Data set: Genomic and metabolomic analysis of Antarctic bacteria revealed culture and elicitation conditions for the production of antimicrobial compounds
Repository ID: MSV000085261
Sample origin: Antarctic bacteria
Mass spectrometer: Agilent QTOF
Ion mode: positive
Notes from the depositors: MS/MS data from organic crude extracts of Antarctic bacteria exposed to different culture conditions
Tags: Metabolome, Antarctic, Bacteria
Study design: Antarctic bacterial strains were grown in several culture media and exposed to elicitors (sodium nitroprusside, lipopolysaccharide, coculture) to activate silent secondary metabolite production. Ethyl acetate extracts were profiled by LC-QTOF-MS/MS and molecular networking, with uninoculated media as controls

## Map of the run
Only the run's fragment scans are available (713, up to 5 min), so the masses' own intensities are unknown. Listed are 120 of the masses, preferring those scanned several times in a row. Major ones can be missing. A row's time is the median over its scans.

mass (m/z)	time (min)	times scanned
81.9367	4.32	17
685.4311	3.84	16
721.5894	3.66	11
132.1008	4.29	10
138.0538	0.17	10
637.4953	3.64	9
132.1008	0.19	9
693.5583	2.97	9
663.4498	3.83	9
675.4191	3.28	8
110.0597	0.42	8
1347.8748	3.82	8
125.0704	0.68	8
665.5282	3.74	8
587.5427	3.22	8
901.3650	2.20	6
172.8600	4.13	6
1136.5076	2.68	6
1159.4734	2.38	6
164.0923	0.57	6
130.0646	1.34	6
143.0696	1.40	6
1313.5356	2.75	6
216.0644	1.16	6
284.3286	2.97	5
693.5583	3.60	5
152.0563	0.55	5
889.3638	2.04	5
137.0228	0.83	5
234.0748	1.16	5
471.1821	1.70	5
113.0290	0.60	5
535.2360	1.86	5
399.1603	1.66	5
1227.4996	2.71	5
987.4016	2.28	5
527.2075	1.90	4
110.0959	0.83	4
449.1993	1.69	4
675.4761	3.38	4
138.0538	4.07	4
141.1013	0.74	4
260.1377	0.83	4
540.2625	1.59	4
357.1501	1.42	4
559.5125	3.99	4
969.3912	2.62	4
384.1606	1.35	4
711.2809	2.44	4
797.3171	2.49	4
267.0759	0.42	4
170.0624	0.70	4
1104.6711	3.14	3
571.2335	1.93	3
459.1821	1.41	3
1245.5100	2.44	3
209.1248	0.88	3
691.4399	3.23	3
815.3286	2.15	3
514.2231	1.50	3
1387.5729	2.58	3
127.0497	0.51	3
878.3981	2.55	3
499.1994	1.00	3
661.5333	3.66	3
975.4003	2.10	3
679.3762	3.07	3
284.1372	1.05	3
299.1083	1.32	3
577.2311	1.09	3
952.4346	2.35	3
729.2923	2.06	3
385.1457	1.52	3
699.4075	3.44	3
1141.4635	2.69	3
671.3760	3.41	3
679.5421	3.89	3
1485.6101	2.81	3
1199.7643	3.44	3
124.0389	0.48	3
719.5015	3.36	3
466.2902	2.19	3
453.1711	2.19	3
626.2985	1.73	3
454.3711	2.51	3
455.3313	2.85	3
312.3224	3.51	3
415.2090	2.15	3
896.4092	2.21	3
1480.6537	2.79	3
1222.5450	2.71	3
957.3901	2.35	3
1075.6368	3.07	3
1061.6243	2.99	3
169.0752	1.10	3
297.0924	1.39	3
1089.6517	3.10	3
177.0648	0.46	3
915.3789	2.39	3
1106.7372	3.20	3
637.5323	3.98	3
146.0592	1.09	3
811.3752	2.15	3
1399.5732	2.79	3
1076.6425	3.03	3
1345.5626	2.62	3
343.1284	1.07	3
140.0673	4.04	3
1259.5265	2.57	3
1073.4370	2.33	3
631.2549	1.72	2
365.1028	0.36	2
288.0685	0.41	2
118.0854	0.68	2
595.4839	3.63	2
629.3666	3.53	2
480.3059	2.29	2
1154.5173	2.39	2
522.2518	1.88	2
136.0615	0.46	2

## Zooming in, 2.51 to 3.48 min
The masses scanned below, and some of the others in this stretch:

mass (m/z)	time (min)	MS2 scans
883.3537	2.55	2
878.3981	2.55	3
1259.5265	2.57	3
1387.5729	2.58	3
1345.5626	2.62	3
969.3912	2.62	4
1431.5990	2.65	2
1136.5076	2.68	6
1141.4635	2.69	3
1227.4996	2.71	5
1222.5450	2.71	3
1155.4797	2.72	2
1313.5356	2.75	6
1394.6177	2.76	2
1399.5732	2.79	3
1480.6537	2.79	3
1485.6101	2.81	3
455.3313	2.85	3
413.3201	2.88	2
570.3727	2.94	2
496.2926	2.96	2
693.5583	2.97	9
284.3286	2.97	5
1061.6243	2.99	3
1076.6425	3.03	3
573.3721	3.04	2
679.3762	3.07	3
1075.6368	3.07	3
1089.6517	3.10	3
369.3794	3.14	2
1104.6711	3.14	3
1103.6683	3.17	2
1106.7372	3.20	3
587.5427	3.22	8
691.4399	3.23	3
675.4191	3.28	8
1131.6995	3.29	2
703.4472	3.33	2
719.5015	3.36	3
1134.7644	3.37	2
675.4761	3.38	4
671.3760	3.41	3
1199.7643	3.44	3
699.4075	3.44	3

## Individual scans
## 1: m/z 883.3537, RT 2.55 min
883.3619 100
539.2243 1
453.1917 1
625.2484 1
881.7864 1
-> Likely formula C40H60O20 ([M+Na]+, ion C40H60NaO20+). Confidence 0.82. Likely class: Carboxylic acids and derivatives. A better scan would help confirm this.
Ranked candidates for C40H60O20 [M+Na]+: CC1CC(=O)OC(C)CC(=O)OC(C)CC(=O)OC(C)CC(=O)OC(C)CC(=O)OC(C)CC(=O)OC(C)CC(=O)OC(C)CC(=O)OC(C)CC(=O)OC(C)CC(=O)O1 (in silico) 0.13; other 0.87

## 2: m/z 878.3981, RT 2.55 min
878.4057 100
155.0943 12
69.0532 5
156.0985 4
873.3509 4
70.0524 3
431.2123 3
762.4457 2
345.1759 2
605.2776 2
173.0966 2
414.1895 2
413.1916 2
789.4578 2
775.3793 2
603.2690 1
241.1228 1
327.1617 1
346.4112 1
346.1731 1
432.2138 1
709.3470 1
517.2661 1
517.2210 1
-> Elutes with scan 1, and together they fit one molecule, C40H60O20, as [M+Na]+ there and [M+NH4]+ here. The ion is then C40H64NO20+.
Peak assignments: 173.0966 C12H13O+; 241.1228 C16H17O2+; 327.1617 C13H27O9+; 345.1759 C13H29O10+; 346.1731 C12H28NO10+; 414.1895 C23H28NO6+; 431.2123 C17H35O12+; 517.2210 C24H37O12+; 605.2776 C28H45O14+; 878.4057 precursor

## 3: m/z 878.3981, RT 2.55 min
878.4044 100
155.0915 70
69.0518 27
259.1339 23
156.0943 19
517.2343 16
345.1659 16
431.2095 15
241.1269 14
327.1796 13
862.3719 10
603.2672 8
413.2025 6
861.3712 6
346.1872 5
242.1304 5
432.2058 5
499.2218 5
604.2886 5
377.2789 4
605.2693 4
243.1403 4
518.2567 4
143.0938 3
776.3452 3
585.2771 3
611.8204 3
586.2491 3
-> Comes out with scan 1, and the two masses fit one molecule, C40H60O20, as [M+Na]+ there and [M+NH4]+ here. So this ion is probably C40H64NO20+.

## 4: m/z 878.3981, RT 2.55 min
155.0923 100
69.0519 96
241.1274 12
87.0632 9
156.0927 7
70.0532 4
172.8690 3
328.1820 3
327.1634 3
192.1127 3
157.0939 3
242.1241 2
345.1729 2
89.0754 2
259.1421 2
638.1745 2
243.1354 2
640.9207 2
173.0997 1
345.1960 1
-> Appears at about the same time as scan 1, and together they fit one molecule, C40H60O20, as [M+Na]+ there and [M+NH4]+ here. The ion is then C40H64NO20+.
Peak assignments: 241.1274 C9H21O7+

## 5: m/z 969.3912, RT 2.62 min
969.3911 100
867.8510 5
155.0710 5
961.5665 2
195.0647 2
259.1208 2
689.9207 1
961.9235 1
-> Ion formula probably C44H66NaO22+. A better scan would help confirm this.

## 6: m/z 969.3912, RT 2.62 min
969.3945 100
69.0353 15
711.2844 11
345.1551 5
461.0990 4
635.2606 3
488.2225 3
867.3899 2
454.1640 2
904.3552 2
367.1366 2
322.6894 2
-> Likely formula C44H66O22 ([M+Na]+, ion C44H66NaO22+). A better scan would help confirm this. Confidence 0.78.
Peak assignments: 345.1551 C16H25O8+; 635.2606 C30H44NaO13+; 969.3945 precursor
Ranked candidates for C44H66O22 [M+Na]+: CC1CC(=O)OC(C)CC(=O)OC(C)CC(=O)OC(C)CC(=O)OC(C)CC(=O)OC(C)CC(=O)OC(C)CC(=O)OC(C)CC(=O)OC(C)CC(=O)OC(C)CC(=O)OC(C)CC(=O)O1 (in silico) 0.13; other 0.87

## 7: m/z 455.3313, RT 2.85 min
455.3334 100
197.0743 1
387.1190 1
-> Ion formula probably C24H48NaO6+. A better scan would help confirm this.

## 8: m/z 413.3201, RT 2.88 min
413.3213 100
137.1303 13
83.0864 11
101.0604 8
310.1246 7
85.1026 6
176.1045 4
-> The ion is C24H45O5+. A better scan would help confirm this.

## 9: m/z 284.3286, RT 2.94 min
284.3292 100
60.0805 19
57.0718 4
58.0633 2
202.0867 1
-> Likely cetrimonium, CCCCCCCCCCCCCCCC[N+](C)(C)C or a close isomer (C19H42N, [M]+). Confidence 0.78. Likely class: Organonitrogen compounds.
Peak assignments: 58.0633 C3H8N+; 60.0805 C3H10N+; 284.3292 precursor

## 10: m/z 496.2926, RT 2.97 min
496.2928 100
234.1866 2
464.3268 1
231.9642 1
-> Ion formula probably C28H44NNaO3P+. This ion alone may not settle the call.

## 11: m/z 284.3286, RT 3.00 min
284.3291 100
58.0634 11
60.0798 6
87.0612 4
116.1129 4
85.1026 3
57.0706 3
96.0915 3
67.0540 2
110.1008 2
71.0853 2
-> cetrimonium, CCCCCCCCCCCCCCCC[N+](C)(C)C or a close isomer (C19H42N, [M]+). Confidence 0.96. Likely class: Organonitrogen compounds.
Peak assignments: 57.0706 C4H9+; 58.0634 C3H8N+; 60.0798 C3H10N+; 71.0853 C5H11+; 284.3291 precursor

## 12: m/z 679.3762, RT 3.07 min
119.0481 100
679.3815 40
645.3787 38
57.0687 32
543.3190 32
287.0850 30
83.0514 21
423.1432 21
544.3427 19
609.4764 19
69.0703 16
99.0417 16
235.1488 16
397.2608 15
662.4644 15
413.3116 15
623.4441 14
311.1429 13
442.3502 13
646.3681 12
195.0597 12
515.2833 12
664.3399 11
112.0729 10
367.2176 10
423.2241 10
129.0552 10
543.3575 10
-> Low-mass fragments fit 69.0703 C5H9+, 57.0687 C4H9+. Formula: undetermined. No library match.

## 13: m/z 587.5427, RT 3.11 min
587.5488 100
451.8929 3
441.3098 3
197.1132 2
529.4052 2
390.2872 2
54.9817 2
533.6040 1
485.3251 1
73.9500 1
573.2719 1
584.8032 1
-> The ion is C36H72N2NaO2+. This ion alone may not settle the call.

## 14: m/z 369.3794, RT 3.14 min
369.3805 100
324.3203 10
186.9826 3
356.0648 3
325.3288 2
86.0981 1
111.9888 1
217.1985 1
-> The ion is C23H49N2O+. A better scan would help confirm this.

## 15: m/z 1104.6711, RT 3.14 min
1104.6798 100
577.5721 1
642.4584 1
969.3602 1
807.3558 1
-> Ion formula probably C54H95N7NaO15+. This ion alone may not settle the call.

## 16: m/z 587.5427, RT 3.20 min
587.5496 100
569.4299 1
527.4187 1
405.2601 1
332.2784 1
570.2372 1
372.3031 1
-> The ion is C36H72N2NaO2+. This ion alone may not settle the call.

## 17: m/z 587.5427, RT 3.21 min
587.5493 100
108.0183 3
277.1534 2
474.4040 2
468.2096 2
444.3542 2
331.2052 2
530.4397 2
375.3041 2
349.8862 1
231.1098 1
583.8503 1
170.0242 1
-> The ion is C36H72N2NaO2+. This ion alone may not settle the call.

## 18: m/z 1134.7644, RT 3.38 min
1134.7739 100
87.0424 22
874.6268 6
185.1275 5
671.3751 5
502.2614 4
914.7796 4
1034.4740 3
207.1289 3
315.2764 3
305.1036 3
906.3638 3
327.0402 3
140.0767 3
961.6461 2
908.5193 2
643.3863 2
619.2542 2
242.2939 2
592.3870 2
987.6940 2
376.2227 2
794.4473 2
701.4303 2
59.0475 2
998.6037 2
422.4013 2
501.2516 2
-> Low-mass fragments fit 87.0424 C4H7O2+, 59.0475 C3H7O+. Formula: undetermined. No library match.

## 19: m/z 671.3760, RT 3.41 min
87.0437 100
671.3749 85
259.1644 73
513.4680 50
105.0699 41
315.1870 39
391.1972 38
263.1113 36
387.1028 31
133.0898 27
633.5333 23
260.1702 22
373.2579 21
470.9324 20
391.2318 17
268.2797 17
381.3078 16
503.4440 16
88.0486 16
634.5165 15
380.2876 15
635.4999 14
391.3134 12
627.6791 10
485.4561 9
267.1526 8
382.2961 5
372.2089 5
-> Low-mass fragments fit 105.0699 C8H9+, 87.0437 C4H7O2+. Formula: undetermined. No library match.

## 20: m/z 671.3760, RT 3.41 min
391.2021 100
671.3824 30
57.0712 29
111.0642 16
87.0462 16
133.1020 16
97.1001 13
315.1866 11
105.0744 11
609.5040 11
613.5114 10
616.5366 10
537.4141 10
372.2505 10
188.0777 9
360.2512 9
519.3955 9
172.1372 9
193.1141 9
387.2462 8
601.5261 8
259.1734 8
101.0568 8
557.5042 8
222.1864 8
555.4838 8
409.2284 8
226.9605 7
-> Low-mass fragments fit 97.1001 C7H13+, 57.0712 C4H9+. Formula: undetermined. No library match.

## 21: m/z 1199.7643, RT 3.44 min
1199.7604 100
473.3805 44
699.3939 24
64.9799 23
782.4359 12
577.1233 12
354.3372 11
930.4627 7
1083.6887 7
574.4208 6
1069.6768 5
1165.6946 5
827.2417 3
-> [M+Na]+ of C73H108O12; best candidate, uncertain: Antioxidant 1010, CC(C)(C)c1cc(CCC(=O)OCC(COC(=O)CCc2cc(C(C)(C)C)c(O)c(C(C)(C)C)c2)(COC(=O)CCc2cc(C(C)(C)C)c(O)c(C(C)(C)C)c2)COC(=O)CCc2cc(C(C)(C)C)c(O)c(C(C)(C)C)c2)cc(C(C)(C)C)c1O. A better scan would help confirm this. Confidence 0.64.
Peak assignments: 1083.6887 C67H96NaO10+ loss of C6H12O2; 1199.7604 precursor
Ranked candidates for C73H108O12 [M+Na]+: Antioxidant 1010, CC(C)(C)c1cc(CCC(=O)OCC(COC(=O)CCc2cc(C(C)(C)C)c(O)c(C(C)(C)C)c2)(COC(=O)CCc2cc(C(C)(C)C)c(O)c(C(C)(C)C)c2)COC(=O)CCc2cc(C(C)(C)C)c(O)c(C(C)(C)C)c2)cc(C(C)(C)C)c1O 0.64; other 0.36

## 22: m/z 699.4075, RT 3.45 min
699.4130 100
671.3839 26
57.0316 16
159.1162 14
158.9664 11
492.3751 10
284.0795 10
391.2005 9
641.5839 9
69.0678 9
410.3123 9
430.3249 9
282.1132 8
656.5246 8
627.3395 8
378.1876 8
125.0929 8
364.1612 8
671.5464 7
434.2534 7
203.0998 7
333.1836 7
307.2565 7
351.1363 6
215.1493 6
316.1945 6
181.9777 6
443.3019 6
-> Candidate ion formulas, none certain: C42H56FN4O2S+ 0.17. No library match.

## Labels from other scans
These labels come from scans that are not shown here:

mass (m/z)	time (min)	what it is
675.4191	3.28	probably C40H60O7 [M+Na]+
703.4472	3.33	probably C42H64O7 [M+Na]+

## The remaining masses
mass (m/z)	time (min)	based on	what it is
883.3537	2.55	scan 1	probably C40H60O20 [M+Na]+
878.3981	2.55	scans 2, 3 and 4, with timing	probably [M+NH4]+ of the molecule that gives 883.3537 (C40H60O20)
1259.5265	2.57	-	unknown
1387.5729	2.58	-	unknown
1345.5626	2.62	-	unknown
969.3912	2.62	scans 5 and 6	probably C44H66O22 [M+Na]+
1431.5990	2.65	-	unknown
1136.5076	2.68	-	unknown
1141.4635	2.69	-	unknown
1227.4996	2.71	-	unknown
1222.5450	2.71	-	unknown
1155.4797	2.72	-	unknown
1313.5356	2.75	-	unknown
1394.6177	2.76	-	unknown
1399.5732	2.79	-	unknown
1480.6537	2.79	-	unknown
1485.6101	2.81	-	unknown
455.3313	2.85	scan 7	tentatively C24H48NaO6+
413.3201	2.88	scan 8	probably C24H45O5+
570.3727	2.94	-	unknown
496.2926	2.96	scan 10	tentatively C28H44NNaO3P+
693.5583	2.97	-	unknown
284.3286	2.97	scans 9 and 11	likely cetrimonium or an isomer, C19H42N [M]+, usually a lab contaminant
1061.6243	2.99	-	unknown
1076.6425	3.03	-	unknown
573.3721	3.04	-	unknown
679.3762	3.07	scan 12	unknown
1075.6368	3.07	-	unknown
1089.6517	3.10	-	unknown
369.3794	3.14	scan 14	probably C23H49N2O+
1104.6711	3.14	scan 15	tentatively C54H95N7NaO15+
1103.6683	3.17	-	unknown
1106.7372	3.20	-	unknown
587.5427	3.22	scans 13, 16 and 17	probably C36H72N2NaO2+
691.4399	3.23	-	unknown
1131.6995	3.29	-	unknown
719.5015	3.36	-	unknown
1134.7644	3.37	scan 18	unknown
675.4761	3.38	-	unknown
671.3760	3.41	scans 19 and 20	unknown
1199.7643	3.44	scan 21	tentatively Antioxidant 1010, C73H108O12 [M+Na]+, usually a lab contaminant
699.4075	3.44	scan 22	unknown

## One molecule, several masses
- At 2.55 min, 2 masses probably come from one molecule, C40H60O20: 883.3537 [M+Na]+ and 878.3981 [M+NH4]+.